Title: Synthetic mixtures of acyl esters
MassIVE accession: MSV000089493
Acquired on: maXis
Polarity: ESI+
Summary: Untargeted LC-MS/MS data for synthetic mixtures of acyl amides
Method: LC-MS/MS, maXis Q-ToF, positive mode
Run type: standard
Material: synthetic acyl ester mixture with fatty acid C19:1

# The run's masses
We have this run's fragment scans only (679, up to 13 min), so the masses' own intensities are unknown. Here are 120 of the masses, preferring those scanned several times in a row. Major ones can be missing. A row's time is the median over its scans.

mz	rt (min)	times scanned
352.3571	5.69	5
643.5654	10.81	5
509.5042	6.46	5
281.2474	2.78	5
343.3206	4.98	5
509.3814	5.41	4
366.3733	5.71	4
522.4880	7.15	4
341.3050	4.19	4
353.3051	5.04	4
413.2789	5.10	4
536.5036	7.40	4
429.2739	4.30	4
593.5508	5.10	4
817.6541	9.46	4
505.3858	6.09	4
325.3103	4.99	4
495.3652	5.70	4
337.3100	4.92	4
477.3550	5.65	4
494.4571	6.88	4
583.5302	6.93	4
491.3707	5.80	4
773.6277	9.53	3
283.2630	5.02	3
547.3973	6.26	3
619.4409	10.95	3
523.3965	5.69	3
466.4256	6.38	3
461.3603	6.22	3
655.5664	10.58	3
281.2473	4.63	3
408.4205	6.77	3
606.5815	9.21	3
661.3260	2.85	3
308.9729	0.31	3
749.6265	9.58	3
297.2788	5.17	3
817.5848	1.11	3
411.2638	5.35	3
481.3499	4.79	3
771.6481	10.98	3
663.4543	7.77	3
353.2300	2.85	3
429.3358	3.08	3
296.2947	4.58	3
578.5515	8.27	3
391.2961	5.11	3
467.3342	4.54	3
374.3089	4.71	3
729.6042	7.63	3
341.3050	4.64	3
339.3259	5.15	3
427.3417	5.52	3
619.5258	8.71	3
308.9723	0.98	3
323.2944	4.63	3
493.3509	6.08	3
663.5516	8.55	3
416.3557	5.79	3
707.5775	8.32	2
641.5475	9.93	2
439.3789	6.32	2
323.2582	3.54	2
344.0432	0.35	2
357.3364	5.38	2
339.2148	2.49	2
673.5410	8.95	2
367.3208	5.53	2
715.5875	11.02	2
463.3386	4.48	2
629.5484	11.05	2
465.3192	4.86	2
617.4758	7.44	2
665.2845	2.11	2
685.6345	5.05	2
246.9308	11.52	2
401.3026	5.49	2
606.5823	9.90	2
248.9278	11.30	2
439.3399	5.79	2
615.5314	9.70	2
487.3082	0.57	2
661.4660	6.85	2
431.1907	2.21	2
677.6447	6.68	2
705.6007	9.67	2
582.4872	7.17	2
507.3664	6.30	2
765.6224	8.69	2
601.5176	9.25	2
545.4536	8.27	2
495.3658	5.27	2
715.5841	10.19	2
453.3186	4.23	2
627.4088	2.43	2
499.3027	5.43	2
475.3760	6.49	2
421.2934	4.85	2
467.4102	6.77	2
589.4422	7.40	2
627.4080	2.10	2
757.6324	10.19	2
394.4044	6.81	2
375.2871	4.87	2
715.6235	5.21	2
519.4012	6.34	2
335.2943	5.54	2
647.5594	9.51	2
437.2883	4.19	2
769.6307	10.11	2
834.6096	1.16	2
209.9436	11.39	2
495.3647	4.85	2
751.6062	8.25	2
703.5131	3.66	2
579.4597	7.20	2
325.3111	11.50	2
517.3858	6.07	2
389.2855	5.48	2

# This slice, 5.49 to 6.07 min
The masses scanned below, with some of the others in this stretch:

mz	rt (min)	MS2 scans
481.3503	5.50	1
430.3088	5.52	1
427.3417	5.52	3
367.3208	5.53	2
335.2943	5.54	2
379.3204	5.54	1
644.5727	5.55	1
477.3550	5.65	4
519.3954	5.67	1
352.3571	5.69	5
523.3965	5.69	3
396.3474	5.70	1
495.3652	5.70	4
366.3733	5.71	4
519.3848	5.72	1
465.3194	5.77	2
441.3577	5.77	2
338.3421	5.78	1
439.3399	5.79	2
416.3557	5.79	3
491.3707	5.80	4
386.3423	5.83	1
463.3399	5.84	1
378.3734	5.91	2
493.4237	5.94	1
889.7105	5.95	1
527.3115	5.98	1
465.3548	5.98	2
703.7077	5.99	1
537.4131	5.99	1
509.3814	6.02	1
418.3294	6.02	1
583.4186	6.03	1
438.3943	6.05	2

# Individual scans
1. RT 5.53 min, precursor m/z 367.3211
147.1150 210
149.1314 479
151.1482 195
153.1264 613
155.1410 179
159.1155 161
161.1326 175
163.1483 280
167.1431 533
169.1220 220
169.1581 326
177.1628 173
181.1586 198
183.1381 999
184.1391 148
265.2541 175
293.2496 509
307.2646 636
Tentative composition C23H43O3+. Estimated probability 0.69.
Peak assignments: m/z 151.1482 C11H19+ | m/z 153.1264 C10H17O+ | m/z 161.1326 C12H17+ | m/z 163.1483 C12H19+ | m/z 167.1431 C11H19O+ | m/z 169.1220 C10H17O2+ | m/z 169.1581 C11H21O+ | m/z 177.1628 C13H21+ | m/z 181.1586 C12H21O+ | m/z 183.1381 C11H19O2+

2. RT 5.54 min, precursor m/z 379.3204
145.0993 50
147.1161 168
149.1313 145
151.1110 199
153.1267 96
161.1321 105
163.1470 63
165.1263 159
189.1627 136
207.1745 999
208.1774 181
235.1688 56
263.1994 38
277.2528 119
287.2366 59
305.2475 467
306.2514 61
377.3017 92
Likely formula C24H42O3 ([M+H]+, ion C24H43O3+). Estimated probability 0.86.
Peak assignments: m/z 147.1161 C11H15+ | m/z 151.1110 C10H15O+ | m/z 153.1267 C10H17O+ | m/z 161.1321 C12H17+ | m/z 163.1470 C12H19+ | m/z 165.1263 C11H17O+ | m/z 189.1627 C14H21+ | m/z 207.1745 C14H23O+ | m/z 235.1688 C15H23O2+ | m/z 277.2528 C19H33O+ | m/z 305.2475 C20H33O2+

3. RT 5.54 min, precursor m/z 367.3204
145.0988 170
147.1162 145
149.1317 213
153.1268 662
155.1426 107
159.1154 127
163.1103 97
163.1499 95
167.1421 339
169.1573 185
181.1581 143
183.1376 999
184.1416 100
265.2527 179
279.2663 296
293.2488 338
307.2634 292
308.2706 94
Tentative composition C23H43O3+. Estimated probability 0.69.
Peak assignments: m/z 147.1162 C11H15+ | m/z 153.1268 C10H17O+ | m/z 155.1426 C10H19O+ | m/z 167.1421 C11H19O+ | m/z 181.1581 C12H21O+ | m/z 183.1376 C11H19O2+ | m/z 265.2527 C18H33O+ | m/z 307.2634 C20H35O2+

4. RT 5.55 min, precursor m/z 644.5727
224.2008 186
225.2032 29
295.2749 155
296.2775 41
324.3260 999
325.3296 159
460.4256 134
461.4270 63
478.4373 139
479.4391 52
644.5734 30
Ranked ion formulas (unconfirmed): C40H74N3O3+ 0.38.

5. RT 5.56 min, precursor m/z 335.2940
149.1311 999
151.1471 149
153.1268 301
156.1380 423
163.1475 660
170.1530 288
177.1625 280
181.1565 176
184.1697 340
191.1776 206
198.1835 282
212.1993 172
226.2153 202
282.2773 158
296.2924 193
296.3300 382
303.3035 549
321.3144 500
Tentative composition C22H39O2+.

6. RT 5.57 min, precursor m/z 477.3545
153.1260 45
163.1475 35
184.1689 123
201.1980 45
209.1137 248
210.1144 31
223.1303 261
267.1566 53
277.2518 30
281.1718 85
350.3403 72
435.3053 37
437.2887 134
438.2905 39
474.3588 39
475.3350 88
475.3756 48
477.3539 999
Tentative composition C27H50NaO5+. This ion alone may not settle the call. Estimated probability 0.83.
Peak assignments: m/z 163.1475 C12H19+ | m/z 209.1137 C10H18NaO3+ | m/z 223.1303 C11H20NaO3+ | m/z 267.1566 C13H24NaO4+ | m/z 277.2518 C19H33O+ | m/z 281.1718 C14H26NaO4+ | m/z 435.3053 C24H44NaO5+ | m/z 477.3539 C27H50NaO5+ (precursor)

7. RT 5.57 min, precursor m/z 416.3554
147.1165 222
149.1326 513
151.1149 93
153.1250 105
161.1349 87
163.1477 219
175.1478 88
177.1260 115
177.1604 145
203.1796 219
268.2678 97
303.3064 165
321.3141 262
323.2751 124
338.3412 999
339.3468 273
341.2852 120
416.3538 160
Fragments with one fitting formula: 163.1477 C12H19+, 147.1165 C11H15+.

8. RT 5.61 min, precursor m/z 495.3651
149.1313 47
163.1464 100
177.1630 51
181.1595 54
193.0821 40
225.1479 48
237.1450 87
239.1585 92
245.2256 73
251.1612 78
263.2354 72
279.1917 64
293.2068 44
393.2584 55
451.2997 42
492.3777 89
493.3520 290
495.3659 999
Not annotated.

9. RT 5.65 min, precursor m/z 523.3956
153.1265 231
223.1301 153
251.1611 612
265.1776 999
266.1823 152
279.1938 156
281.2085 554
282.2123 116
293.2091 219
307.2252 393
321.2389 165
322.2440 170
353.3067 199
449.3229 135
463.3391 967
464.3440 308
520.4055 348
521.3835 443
No annotation.

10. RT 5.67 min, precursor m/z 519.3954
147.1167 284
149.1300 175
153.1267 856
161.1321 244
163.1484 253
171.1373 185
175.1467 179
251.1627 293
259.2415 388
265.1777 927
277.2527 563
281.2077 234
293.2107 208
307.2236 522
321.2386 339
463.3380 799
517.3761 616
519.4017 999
Fragments with one fitting formula: 163.1484 C12H19+, 161.1321 C12H17+, 147.1167 C11H15+.

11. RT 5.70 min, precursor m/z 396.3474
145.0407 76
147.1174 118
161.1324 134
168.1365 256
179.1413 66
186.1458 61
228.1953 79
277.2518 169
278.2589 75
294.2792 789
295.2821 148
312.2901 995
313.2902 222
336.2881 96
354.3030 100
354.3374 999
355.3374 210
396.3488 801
The ion is C24H46NO3+. Estimated probability 0.96.
Peak assignments: m/z 147.1174 C11H15+ | m/z 161.1324 C12H17+ | m/z 228.1953 C13H26NO2+ | m/z 277.2518 C19H33O+ | m/z 294.2792 C19H36NO+ | m/z 312.2901 C19H38NO2+ | m/z 336.2881 C21H38NO2+ | m/z 354.3374 C22H44NO2+ | m/z 396.3488 C24H46NO3+ (precursor)

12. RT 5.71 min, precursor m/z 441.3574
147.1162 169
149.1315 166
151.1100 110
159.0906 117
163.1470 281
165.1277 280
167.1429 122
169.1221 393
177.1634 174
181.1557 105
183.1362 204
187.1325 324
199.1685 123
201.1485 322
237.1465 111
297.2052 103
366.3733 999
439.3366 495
Likely formula C26H48O5 ([M+H]+, ion C26H49O5+). Estimated probability 0.72.
Peak assignments: m/z 147.1162 C11H15+ | m/z 163.1470 C12H19+ | m/z 165.1277 C11H17O+ | m/z 167.1429 C11H19O+ | m/z 169.1221 C10H17O2+ | m/z 177.1634 C13H21+ | m/z 187.1325 C10H19O3+ | m/z 199.1685 C12H23O2+ | m/z 201.1485 C11H21O3+ | m/z 297.2052 C17H29O4+

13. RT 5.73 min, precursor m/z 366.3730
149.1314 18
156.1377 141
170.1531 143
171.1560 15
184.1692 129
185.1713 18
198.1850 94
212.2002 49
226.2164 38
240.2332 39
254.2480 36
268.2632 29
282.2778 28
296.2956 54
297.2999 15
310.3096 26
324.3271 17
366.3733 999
The ion is C24H48NO+. Estimated probability 1.00. Likely class: Fatty Acyls.
Peak assignments: m/z 156.1377 C9H18NO+ | m/z 170.1531 C10H20NO+ | m/z 184.1692 C11H22NO+ | m/z 198.1850 C12H24NO+ | m/z 212.2002 C13H26NO+ | m/z 226.2164 C14H28NO+ | m/z 254.2480 C16H32NO+ | m/z 268.2632 C17H34NO+ | m/z 282.2778 C18H36NO+ | m/z 296.2956 C19H38NO+ | m/z 310.3096 C20H40NO+ | m/z 324.3271 C21H42NO+ | m/z 366.3733 C24H48NO+ (precursor)

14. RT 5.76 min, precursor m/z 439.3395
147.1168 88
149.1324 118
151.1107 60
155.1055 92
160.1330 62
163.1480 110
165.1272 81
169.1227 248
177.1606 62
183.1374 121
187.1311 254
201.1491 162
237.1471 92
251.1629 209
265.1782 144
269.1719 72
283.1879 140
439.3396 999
Fragments with one fitting formula: 169.1227 C10H17O2+, 165.1272 C11H17O+, 163.1480 C12H19+, 160.1330 C8H18NO2+, 147.1168 C11H15+.

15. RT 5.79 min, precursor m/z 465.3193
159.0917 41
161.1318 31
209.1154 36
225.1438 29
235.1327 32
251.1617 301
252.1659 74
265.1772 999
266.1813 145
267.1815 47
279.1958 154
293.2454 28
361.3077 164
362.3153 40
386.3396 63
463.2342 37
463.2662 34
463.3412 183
Likely formula C25H46O6 ([M+Na]+, ion C25H46NaO6+). This scan alone may not settle the call. Estimated probability 0.87.
Peak assignments: m/z 251.1617 C13H24NaO3+ | m/z 265.1772 C14H26NaO3+ | m/z 279.1958 C17H27O3+ | m/z 361.3077 C22H42NaO2+

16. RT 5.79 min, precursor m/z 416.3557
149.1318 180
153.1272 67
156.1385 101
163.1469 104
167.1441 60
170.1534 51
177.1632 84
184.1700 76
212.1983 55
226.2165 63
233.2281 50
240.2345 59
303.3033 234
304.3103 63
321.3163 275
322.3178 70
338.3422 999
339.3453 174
Fragments with one fitting formula: 156.1385 C9H18NO+, 153.1272 C10H17O+.

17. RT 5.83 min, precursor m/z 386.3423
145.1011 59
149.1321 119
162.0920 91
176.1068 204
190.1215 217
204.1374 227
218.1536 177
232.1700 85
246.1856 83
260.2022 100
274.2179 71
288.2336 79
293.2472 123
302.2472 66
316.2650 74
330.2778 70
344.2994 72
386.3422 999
Tentative composition C26H44NO+. Estimated probability 0.83.
Peak assignments: m/z 145.1011 C11H13+ | m/z 162.0920 C10H12NO+ | m/z 176.1068 C11H14NO+ | m/z 190.1215 C12H16NO+ | m/z 204.1374 C13H18NO+ | m/z 218.1536 C14H20NO+ | m/z 232.1700 C15H22NO+ | m/z 246.1856 C16H24NO+ | m/z 302.2472 C20H32NO+ | m/z 330.2778 C22H36NO+ | m/z 386.3422 C26H44NO+ (precursor)

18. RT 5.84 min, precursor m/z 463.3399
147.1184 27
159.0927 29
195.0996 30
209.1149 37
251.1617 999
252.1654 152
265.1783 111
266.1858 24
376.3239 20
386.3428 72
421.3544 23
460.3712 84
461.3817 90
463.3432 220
Comes out with scan 12, and the two masses fit one molecule, C26H48O5, as [M+H]+ there and [M+Na]+ here. The ion is then C26H48NaO5+.
Peak assignments: m/z 251.1617 C13H24NaO3+ | m/z 265.1783 C16H25O3+ | m/z 463.3432 C26H48NaO5+ (precursor)

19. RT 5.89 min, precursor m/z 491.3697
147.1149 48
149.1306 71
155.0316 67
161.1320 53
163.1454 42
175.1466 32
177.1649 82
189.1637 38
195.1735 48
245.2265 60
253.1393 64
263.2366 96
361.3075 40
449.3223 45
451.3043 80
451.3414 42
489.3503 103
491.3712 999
Tentative composition C28H52NaO5+. This ion alone may not settle the call. Estimated probability 0.63.
Peak assignments: m/z 155.0316 C5H8NaO4+ | m/z 161.1320 C12H17+ | m/z 189.1637 C14H21+ | m/z 195.1735 C13H23O+ | m/z 245.2265 C18H29+ | m/z 263.2366 C18H31O+ | m/z 361.3075 C22H42NaO2+ | m/z 449.3223 C25H46NaO5+ | m/z 491.3712 C28H52NaO5+ (precursor)

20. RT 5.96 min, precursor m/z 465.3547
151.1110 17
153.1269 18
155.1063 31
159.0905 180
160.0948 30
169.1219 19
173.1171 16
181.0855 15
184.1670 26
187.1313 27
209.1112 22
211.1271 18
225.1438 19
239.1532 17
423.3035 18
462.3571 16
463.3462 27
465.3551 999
Fragments with one fitting formula: 173.1171 C9H17O3+, 169.1219 C10H17O2+, 155.1063 C9H15O2+.

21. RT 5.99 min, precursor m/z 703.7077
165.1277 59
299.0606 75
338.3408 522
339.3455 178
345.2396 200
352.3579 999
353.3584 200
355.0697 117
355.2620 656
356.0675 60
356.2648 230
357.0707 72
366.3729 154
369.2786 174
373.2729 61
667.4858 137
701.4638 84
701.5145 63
Possibly a dimer of the ion at 352.3579. Ranked ion formulas (unconfirmed): C46H91N2O2+ 0.60. If right, neutral C46H90N2O2, [M+H]+. If C46H91N2O2+: fragment formulas: 366.3729 C24H48NO+, 352.3579 C23H46NO+, 338.3408 C22H44NO+, 165.1277 C11H17O+.

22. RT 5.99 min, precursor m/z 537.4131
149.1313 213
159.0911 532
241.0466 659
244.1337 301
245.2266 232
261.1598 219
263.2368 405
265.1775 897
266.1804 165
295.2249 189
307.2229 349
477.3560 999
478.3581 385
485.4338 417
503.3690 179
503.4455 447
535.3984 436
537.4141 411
Fragments with one fitting formula: 159.0911 C10H11N2+.

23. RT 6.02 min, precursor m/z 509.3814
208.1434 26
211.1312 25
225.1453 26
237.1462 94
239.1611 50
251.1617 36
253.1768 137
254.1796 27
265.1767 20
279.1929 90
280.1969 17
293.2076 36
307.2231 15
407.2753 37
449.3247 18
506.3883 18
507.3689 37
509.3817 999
Tentative composition C28H54NaO6+. Estimated probability 0.61.
Peak assignments: m/z 225.1453 C11H22NaO3+ | m/z 237.1462 C12H22NaO3+ | m/z 239.1611 C12H24NaO3+ | m/z 251.1617 C13H24NaO3+ | m/z 253.1768 C13H26NaO3+ | m/z 265.1767 C14H26NaO3+ | m/z 279.1929 C15H28NaO3+ | m/z 293.2076 C16H30NaO3+ | m/z 307.2231 C17H32NaO3+ | m/z 407.2753 C22H40NaO5+ | m/z 449.3247 C25H46NaO5+ | m/z 509.3817 C28H54NaO6+ (precursor)

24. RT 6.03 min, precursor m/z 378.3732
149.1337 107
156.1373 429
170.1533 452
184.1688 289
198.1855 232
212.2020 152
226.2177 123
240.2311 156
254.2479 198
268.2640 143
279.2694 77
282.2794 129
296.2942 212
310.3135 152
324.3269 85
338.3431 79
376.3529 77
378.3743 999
[M+H]+ of C25H47NO; a weak lead is N-heptyloctadeca-9,12-dienamide, CCCCCC=CCC=CCCCCCCCC(=O)NCCCCCCC or something close to it. Estimated probability 0.51. Likely class: Fatty Acyls.
Peak assignments: m/z 156.1373 C9H18NO+ | m/z 170.1533 C10H20NO+ | m/z 184.1688 C11H22NO+ | m/z 198.1855 C12H24NO+ | m/z 240.2311 C15H30NO+ | m/z 254.2479 C16H32NO+ | m/z 268.2640 C17H34NO+ | m/z 282.2794 C18H36NO+ | m/z 296.2942 C19H38NO+ | m/z 324.3269 C21H42NO+ | m/z 378.3743 C25H48NO+ (precursor)
Structure candidates for C25H47NO [M+H]+, most likely first: N-heptyloctadeca-9,12-dienamide, CCCCCC=CCC=CCCCCCCCC(=O)NCCCCCCC (23%) | amylamine-C20:2, CCCCCC=CCC=CCCCCCCCCCC(=O)NCCCCC (11%) | something else (66%)

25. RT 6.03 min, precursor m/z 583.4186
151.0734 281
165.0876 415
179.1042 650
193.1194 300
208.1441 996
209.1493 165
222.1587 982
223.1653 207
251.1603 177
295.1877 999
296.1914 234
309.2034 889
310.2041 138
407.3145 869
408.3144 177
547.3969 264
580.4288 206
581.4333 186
Precursor loses 2 H2O to 547.3969.

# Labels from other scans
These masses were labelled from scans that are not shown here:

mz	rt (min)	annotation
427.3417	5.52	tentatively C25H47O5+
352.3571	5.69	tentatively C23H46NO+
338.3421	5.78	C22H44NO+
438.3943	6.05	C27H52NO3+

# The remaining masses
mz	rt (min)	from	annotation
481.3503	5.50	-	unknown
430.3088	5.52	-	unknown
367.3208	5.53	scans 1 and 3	tentatively C23H43O3+
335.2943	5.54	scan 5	tentatively C22H39O2+
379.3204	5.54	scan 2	probably C24H42O3 [M+H]+
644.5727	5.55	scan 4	unknown
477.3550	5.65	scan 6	tentatively C27H50NaO5+
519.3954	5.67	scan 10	unknown
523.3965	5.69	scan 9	unknown
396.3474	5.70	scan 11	C24H46NO3+
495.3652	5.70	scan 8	unknown
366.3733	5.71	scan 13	C24H48NO+
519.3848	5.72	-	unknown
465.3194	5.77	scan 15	probably C25H46O6 [M+Na]+
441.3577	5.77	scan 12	probably C26H48O5 [M+H]+
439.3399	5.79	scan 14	unknown
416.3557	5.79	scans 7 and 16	unknown
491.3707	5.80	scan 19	tentatively C28H52NaO5+
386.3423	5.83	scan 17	tentatively C26H44NO+
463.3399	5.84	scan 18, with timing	probably [M+Na]+ of the molecule that gives 441.3577 (C26H48O5)
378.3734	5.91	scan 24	tentatively N-heptyloctadeca-9,12-dienamide or an isomer, C25H47NO [M+H]+
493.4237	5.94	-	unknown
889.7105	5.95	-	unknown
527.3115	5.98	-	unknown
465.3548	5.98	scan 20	unknown
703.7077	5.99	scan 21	unknown
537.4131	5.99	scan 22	unknown
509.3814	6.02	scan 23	tentatively C28H54NaO6+
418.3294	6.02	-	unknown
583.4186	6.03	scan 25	unknown

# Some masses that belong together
- At 5.77 min, 2 masses probably come from one molecule, C26H48O5: 441.3577 [M+H]+ and 463.3399 [M+Na]+.